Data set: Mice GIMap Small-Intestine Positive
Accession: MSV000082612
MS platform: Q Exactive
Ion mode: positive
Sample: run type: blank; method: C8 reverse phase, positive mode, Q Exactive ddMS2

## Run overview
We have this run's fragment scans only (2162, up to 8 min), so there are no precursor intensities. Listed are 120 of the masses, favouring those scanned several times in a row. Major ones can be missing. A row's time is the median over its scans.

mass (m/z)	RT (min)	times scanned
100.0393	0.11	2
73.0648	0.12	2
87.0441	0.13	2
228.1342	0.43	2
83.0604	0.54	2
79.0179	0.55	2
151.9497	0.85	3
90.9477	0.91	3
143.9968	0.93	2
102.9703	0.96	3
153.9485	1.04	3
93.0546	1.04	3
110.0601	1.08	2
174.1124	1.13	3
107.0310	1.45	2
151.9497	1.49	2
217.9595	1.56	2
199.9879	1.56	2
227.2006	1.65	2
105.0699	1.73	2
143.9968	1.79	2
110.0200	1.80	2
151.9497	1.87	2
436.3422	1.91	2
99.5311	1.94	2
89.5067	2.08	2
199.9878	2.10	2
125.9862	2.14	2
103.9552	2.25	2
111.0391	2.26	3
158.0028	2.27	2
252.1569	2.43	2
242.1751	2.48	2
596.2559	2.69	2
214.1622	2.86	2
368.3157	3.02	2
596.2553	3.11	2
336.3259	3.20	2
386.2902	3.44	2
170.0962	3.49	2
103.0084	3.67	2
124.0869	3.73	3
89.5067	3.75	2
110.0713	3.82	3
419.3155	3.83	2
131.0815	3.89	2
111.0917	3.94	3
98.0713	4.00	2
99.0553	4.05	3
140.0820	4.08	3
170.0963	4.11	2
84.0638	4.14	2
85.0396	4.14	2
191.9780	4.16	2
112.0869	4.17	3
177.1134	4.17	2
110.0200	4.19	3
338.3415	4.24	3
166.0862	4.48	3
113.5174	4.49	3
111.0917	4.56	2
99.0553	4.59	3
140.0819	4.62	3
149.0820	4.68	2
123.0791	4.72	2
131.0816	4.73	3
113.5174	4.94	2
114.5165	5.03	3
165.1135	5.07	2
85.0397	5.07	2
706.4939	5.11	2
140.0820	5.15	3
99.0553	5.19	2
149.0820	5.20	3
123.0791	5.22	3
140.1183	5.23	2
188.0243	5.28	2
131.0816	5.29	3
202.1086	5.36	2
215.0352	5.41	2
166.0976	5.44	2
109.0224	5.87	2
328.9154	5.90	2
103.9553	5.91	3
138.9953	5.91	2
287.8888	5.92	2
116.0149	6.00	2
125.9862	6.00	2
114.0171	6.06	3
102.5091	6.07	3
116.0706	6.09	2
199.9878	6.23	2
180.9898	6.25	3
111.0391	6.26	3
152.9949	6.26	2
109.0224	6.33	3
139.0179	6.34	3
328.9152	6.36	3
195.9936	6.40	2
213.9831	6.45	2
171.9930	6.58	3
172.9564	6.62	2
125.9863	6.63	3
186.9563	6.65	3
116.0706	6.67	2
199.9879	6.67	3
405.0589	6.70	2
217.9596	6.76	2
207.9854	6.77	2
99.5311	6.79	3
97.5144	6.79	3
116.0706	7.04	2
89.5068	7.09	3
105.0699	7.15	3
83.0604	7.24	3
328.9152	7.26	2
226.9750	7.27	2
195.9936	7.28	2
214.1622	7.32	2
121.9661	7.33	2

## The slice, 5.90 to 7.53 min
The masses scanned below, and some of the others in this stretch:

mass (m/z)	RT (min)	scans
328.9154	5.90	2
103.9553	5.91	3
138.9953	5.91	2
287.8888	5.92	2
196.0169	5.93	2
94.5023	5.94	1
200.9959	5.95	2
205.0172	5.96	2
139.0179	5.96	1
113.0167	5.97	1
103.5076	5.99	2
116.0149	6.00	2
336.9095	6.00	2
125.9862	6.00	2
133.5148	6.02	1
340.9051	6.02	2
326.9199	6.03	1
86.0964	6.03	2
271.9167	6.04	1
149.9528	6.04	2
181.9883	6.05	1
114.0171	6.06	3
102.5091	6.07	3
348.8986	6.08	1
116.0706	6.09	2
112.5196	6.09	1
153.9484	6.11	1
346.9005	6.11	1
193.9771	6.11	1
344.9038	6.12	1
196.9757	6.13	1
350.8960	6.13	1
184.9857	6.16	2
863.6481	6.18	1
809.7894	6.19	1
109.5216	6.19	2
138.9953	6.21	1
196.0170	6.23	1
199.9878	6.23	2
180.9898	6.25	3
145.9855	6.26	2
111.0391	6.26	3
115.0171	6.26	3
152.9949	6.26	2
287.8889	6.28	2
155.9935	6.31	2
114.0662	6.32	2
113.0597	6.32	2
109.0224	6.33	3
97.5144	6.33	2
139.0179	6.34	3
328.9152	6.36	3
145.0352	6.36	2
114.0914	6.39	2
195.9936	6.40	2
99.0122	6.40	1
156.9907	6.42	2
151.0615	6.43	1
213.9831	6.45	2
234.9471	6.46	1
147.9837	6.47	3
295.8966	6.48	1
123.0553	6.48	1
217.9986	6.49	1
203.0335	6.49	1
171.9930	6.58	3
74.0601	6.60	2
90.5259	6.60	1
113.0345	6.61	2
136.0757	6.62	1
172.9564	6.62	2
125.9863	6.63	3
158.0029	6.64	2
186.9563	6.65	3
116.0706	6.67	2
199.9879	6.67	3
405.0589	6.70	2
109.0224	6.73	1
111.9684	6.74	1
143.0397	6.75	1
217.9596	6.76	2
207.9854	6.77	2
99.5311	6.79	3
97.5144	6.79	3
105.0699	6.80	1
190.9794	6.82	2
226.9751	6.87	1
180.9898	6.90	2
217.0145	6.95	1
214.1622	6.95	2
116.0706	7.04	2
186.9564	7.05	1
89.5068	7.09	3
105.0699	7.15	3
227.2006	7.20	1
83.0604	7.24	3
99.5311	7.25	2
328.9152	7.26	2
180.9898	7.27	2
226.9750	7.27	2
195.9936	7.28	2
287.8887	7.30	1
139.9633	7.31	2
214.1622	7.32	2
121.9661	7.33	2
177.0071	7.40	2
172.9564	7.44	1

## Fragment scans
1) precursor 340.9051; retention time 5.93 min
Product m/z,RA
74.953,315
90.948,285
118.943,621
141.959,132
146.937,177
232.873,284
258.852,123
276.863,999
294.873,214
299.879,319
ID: Reads as inorganic or metal-containing ion.

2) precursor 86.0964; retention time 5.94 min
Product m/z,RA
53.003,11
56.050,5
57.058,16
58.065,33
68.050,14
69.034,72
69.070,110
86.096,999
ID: Ion C5H12N+, likely [M+H]+ of C5H11N; structure open.
Fragment ions:
- m/z 56.050 C3H6N+ loss of C2H6
- m/z 58.065 C3H8N+ loss of C2H4
- m/z 69.070 C5H9+ loss of NH3
- m/z 86.096 C5H12N+ precursor
Ranked candidates for C5H11N [M+H]+:
- pentan-2-imine, CCCC(C)=N 0.07
- Piperidine, C1CCNCC1 0.07
- none of these 0.86

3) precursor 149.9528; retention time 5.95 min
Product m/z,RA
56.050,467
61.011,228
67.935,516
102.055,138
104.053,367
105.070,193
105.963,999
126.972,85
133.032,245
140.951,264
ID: Mass differences fit CO2 to 105.963. No confident formula. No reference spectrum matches.

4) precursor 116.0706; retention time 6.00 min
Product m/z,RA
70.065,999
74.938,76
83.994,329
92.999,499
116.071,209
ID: Likely Proline, O=C(O)C1CCCN1 (C5H9NO2, [M+H]+). Likely class: Carboxylic acids and derivatives.
Fragment ions:
- m/z 70.065 C4H8N+ pyrrolinium (proline/pyrrolidine immonium)
- m/z 116.071 C5H10NO2+ precursor
Ranked candidates for C5H9NO2 [M+H]+:
- Proline, O=C(O)C1CCCN1 0.74
- 2-(prop-1-enylamino)acetic acid, CC=CNCC(=O)O 0.05
- 2-iminopentanoic acid, CCCC(=N)C(=O)O 0.04
- none of these 0.17

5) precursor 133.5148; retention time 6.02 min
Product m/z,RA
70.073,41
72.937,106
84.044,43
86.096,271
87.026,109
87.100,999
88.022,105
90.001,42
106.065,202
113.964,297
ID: No confident formula. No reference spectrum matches.

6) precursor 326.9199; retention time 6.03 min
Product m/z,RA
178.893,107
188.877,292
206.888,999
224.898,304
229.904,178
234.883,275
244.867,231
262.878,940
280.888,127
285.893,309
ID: Reads as inorganic or metal-containing ion.

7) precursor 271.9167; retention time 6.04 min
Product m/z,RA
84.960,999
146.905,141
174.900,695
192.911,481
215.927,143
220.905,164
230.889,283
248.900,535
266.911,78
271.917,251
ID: Reads as inorganic or metal-containing ion.

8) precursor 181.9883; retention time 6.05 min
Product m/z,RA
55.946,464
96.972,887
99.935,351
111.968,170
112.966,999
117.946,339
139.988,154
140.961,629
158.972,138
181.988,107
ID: Reads as inorganic or metal-containing ion.

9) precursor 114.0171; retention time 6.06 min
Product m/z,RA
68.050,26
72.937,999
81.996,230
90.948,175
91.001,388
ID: Reads as inorganic or metal-containing ion. A better scan would help confirm this.

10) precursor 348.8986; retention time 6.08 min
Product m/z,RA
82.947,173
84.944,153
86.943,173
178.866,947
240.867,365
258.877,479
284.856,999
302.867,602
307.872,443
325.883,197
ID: Reads as inorganic or metal-containing ion.

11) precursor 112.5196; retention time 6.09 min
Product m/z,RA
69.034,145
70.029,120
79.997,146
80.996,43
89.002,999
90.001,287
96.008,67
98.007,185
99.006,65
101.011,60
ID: No confident formula. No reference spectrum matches.

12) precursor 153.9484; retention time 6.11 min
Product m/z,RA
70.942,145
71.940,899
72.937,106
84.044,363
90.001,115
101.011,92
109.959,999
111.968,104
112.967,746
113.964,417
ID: Reads as inorganic or metal-containing ion.

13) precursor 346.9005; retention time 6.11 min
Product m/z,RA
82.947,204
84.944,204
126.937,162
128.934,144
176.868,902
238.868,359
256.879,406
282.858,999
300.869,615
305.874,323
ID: Reads as inorganic or metal-containing ion.

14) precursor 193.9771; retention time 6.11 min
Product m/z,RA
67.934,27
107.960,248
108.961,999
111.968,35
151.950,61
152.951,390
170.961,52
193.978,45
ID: Reads as inorganic or metal-containing ion.

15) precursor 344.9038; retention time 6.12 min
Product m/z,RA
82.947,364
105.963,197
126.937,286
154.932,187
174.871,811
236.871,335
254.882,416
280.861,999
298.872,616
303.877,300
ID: Reads as inorganic or metal-containing ion.

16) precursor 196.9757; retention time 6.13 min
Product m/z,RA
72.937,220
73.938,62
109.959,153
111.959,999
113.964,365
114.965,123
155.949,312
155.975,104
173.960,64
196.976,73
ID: Reads as inorganic or metal-containing ion.

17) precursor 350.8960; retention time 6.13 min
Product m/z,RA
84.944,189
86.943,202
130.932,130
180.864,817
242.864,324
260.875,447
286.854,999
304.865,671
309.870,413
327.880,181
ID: Reads as inorganic or metal-containing ion.

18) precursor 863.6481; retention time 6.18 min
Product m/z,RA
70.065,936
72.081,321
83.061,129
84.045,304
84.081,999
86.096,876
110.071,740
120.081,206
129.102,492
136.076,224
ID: By mass alone: 136.076 C8H10NO+, 129.102 C6H13N2O+, 120.081 C8H10N+, 110.071 C5H8N3+, 86.096 C5H12N+, 84.081 C5H10N+, 84.045 C4H6NO+, 83.061 C4H7N2+, 72.081 C4H10N+, 70.065 C4H8N+. Commonly read as 136.076 (tyrosine immonium), 120.081 (phenylalanine immonium), 110.071 (histidine immonium), though other structures fit. No confident formula. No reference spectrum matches.

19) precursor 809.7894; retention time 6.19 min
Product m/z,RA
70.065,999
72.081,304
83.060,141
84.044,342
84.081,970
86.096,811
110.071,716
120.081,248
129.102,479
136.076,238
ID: By mass alone: 136.076 C8H10NO+, 129.102 C6H13N2O+, 120.081 C8H10N+, 110.071 C5H8N3+, 86.096 C5H12N+, 84.081 C5H10N+, 84.044 C4H6NO+, 83.060 C4H7N2+, 72.081 C4H10N+, 70.065 C4H8N+. Commonly read as 136.076 (tyrosine immonium), 120.081 (phenylalanine immonium), 110.071 (histidine immonium), though other structures fit. No confident formula. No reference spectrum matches.

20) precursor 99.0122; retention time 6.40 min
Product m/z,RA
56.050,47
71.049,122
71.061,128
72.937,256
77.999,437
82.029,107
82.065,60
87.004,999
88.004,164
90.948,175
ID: No confident formula. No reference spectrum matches.

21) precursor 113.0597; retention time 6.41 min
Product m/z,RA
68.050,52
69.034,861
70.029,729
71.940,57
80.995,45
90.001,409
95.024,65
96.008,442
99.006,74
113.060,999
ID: Composition C6H9O2+; not identified further.

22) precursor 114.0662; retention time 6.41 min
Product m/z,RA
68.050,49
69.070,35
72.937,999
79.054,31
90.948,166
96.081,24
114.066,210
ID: Best ion formula, uncertain: C4H8N3O+. Some main peaks are unassigned, so the spectrum may be mixed.

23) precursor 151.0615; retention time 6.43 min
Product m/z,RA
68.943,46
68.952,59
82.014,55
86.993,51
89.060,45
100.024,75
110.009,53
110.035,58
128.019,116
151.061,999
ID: Composition C6H7N4O+; not identified further.

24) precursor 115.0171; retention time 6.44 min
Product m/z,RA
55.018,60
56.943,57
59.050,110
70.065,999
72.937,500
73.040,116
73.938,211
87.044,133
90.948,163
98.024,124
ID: No confident formula. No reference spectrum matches.

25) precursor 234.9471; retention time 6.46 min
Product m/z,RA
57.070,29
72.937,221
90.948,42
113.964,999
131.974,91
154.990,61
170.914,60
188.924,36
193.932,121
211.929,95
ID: Reads as inorganic or metal-containing ion.

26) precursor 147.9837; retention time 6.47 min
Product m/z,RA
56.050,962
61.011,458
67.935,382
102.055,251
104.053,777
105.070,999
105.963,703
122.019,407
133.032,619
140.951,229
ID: Reads as inorganic or metal-containing ion. A better scan would help confirm this.

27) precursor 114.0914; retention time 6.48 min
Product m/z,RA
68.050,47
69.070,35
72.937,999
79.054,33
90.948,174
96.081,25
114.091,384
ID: Best ion formula, uncertain: C6H12NO+. Some main peaks are unassigned, so the spectrum may be mixed.

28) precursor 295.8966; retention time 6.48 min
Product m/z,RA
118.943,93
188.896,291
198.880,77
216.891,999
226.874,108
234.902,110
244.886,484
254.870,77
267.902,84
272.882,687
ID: Reads as inorganic or metal-containing ion.

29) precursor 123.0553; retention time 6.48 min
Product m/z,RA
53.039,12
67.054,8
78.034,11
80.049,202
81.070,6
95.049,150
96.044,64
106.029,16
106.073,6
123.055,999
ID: [M+H]+ of C6H6N2O; a weak lead is Nicotinamide, NC(=O)c1cccnc1 or something close to it. Likely class: Pyridines and derivatives.
Fragment ions:
- m/z 53.039 C4H5+ loss of C2H2N2O
- m/z 78.034 C5H4N+ loss of CH3NO
- m/z 80.049 C5H6N+ loss of HNCO
- m/z 96.044 C5H6NO+ loss of HCN
- m/z 106.029 C6H4NO+ loss of NH3
- m/z 123.055 C6H7N2O+ precursor
Ranked candidates for C6H6N2O [M+H]+:
- Nicotinamide, NC(=O)c1cccnc1 0.41
- none of these 0.59

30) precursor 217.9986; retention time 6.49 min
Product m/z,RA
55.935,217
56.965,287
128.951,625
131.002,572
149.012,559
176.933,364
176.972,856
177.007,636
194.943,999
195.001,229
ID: Reads as iron adduct ion (FeC5H10N2O4+).

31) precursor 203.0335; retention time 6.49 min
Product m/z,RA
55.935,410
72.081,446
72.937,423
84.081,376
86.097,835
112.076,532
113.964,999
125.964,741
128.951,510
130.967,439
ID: No confident formula. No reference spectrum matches.

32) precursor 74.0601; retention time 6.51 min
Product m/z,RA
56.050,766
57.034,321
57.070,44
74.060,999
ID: Tentatively Aminoacetone, CC(=O)CN (C3H7NO, [M+H]+).
Fragment ions:
- m/z 56.050 C3H6N+ loss of H2O
- m/z 57.034 C3H5O+ loss of NH3
- m/z 74.060 C3H8NO+ precursor
Ranked candidates for C3H7NO [M+H]+:
- Aminoacetone, CC(=O)CN 0.52
- none of these 0.48

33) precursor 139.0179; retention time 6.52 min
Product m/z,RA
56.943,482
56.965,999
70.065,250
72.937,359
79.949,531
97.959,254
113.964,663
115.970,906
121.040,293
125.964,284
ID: Reads as inorganic or metal-containing ion. A better scan would help confirm this.

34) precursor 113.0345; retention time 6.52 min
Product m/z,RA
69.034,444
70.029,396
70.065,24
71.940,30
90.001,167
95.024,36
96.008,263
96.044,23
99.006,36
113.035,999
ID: Composition C4H5N2O2+; not identified further. Likely class: Diazines.
Fragment ions:
- m/z 70.029 C3H4NO+ loss of HNCO
- m/z 95.024 C4H3N2O+ loss of H2O
- m/z 96.008 C4H2NO2+ loss of NH3
- m/z 113.035 C4H5N2O2+ precursor

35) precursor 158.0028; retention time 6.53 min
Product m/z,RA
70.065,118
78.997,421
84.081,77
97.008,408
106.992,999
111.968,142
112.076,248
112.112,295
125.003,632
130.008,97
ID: No confident formula. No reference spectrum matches.

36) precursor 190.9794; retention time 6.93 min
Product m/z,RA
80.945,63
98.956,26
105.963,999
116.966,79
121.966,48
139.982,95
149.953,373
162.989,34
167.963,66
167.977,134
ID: Reads as inorganic or metal-containing ion.

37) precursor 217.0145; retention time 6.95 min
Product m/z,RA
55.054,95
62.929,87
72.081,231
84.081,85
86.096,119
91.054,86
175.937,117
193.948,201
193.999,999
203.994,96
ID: Reads as iron adduct ion (FeC5H11N3O3+).

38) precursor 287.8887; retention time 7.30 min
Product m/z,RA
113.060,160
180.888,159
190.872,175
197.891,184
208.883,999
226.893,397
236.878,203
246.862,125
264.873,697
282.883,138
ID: Reads as inorganic or metal-containing ion.

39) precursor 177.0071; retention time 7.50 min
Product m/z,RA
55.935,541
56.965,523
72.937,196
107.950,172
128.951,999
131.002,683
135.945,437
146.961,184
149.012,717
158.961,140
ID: Reads as inorganic or metal-containing ion.

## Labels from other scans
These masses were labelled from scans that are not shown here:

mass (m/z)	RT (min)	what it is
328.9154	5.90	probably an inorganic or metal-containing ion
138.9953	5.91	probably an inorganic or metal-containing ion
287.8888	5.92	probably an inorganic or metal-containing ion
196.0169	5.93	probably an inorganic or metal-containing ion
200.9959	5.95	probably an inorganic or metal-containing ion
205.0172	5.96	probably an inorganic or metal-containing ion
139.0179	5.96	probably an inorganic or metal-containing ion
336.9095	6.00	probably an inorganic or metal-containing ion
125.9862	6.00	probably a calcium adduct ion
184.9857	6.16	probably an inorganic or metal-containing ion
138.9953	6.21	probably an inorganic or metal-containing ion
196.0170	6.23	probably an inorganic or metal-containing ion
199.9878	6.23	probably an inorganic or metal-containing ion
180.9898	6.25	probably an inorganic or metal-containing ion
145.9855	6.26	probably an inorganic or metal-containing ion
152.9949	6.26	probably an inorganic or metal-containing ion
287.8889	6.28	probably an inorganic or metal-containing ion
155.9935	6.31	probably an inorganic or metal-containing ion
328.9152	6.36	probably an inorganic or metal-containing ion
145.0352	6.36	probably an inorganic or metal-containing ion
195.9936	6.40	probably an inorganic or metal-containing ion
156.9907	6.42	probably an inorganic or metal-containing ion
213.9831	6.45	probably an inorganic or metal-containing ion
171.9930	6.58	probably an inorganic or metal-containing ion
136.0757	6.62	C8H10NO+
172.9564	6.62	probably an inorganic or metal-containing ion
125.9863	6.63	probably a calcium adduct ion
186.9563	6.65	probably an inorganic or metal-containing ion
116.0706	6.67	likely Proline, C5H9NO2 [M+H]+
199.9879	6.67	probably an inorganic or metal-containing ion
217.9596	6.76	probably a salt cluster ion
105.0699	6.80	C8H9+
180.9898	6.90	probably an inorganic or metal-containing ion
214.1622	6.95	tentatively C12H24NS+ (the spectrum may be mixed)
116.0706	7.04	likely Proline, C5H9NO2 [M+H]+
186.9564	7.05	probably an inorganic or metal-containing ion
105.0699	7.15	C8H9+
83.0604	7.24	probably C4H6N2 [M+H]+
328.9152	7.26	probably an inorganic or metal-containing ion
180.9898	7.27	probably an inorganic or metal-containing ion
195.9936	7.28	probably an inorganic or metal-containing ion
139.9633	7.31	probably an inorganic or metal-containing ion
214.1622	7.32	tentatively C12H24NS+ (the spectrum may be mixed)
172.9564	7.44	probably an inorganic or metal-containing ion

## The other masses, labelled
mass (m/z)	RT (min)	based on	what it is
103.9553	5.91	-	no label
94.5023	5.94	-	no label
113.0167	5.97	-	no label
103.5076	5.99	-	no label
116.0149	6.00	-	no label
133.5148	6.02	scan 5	no label
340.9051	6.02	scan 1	probably an inorganic or metal-containing ion
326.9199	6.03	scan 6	probably an inorganic or metal-containing ion
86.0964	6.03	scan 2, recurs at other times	probably C5H11N [M+H]+ (perhaps background, or a peak's tail)
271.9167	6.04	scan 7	probably an inorganic or metal-containing ion
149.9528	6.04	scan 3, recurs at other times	no label (perhaps background, or a peak's tail)
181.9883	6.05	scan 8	probably an inorganic or metal-containing ion
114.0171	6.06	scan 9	probably an inorganic or metal-containing ion
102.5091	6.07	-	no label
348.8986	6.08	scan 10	probably an inorganic or metal-containing ion
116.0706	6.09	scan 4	likely Proline, C5H9NO2 [M+H]+
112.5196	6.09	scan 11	no label
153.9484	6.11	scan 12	probably an inorganic or metal-containing ion
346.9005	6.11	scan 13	probably an inorganic or metal-containing ion
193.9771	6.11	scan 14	probably an inorganic or metal-containing ion
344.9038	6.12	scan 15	probably an inorganic or metal-containing ion
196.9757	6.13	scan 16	probably an inorganic or metal-containing ion
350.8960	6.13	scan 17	probably an inorganic or metal-containing ion
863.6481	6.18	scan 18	no label
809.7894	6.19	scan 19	no label
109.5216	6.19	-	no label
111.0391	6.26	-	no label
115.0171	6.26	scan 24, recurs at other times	no label (perhaps background, or a peak's tail)
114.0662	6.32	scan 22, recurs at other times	tentatively C4H8N3O+ (the spectrum may be mixed) (perhaps background, or a peak's tail)
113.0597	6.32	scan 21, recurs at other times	probably C6H9O2+ (perhaps background, or a peak's tail)
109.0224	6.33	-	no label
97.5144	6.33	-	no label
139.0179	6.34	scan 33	probably an inorganic or metal-containing ion
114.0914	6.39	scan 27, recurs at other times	tentatively C6H12NO+ (the spectrum may be mixed) (perhaps background, or a peak's tail)
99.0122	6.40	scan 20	no label
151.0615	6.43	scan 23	probably C6H7N4O+
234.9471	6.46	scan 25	probably an inorganic or metal-containing ion
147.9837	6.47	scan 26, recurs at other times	probably an inorganic or metal-containing ion (perhaps background, or a peak's tail)
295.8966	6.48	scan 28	probably an inorganic or metal-containing ion
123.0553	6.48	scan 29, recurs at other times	tentatively Nicotinamide or an isomer, C6H6N2O [M+H]+ (perhaps background, or a peak's tail)
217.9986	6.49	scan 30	probably an iron adduct ion
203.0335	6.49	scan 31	no label
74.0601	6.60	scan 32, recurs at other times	tentatively Aminoacetone, C3H7NO [M+H]+ (perhaps background, or a peak's tail)
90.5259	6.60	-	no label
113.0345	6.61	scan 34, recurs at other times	C4H5N2O2+ (perhaps background, or a peak's tail)
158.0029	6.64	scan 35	no label
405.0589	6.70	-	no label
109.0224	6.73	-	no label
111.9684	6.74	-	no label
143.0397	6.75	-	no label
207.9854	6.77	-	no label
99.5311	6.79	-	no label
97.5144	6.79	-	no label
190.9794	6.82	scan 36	probably an inorganic or metal-containing ion
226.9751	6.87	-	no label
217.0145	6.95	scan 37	probably an iron adduct ion
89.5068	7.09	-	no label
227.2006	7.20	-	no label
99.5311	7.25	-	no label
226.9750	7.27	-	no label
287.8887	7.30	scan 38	probably an inorganic or metal-containing ion
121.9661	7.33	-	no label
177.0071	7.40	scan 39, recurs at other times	probably an inorganic or metal-containing ion (perhaps background, or a peak's tail)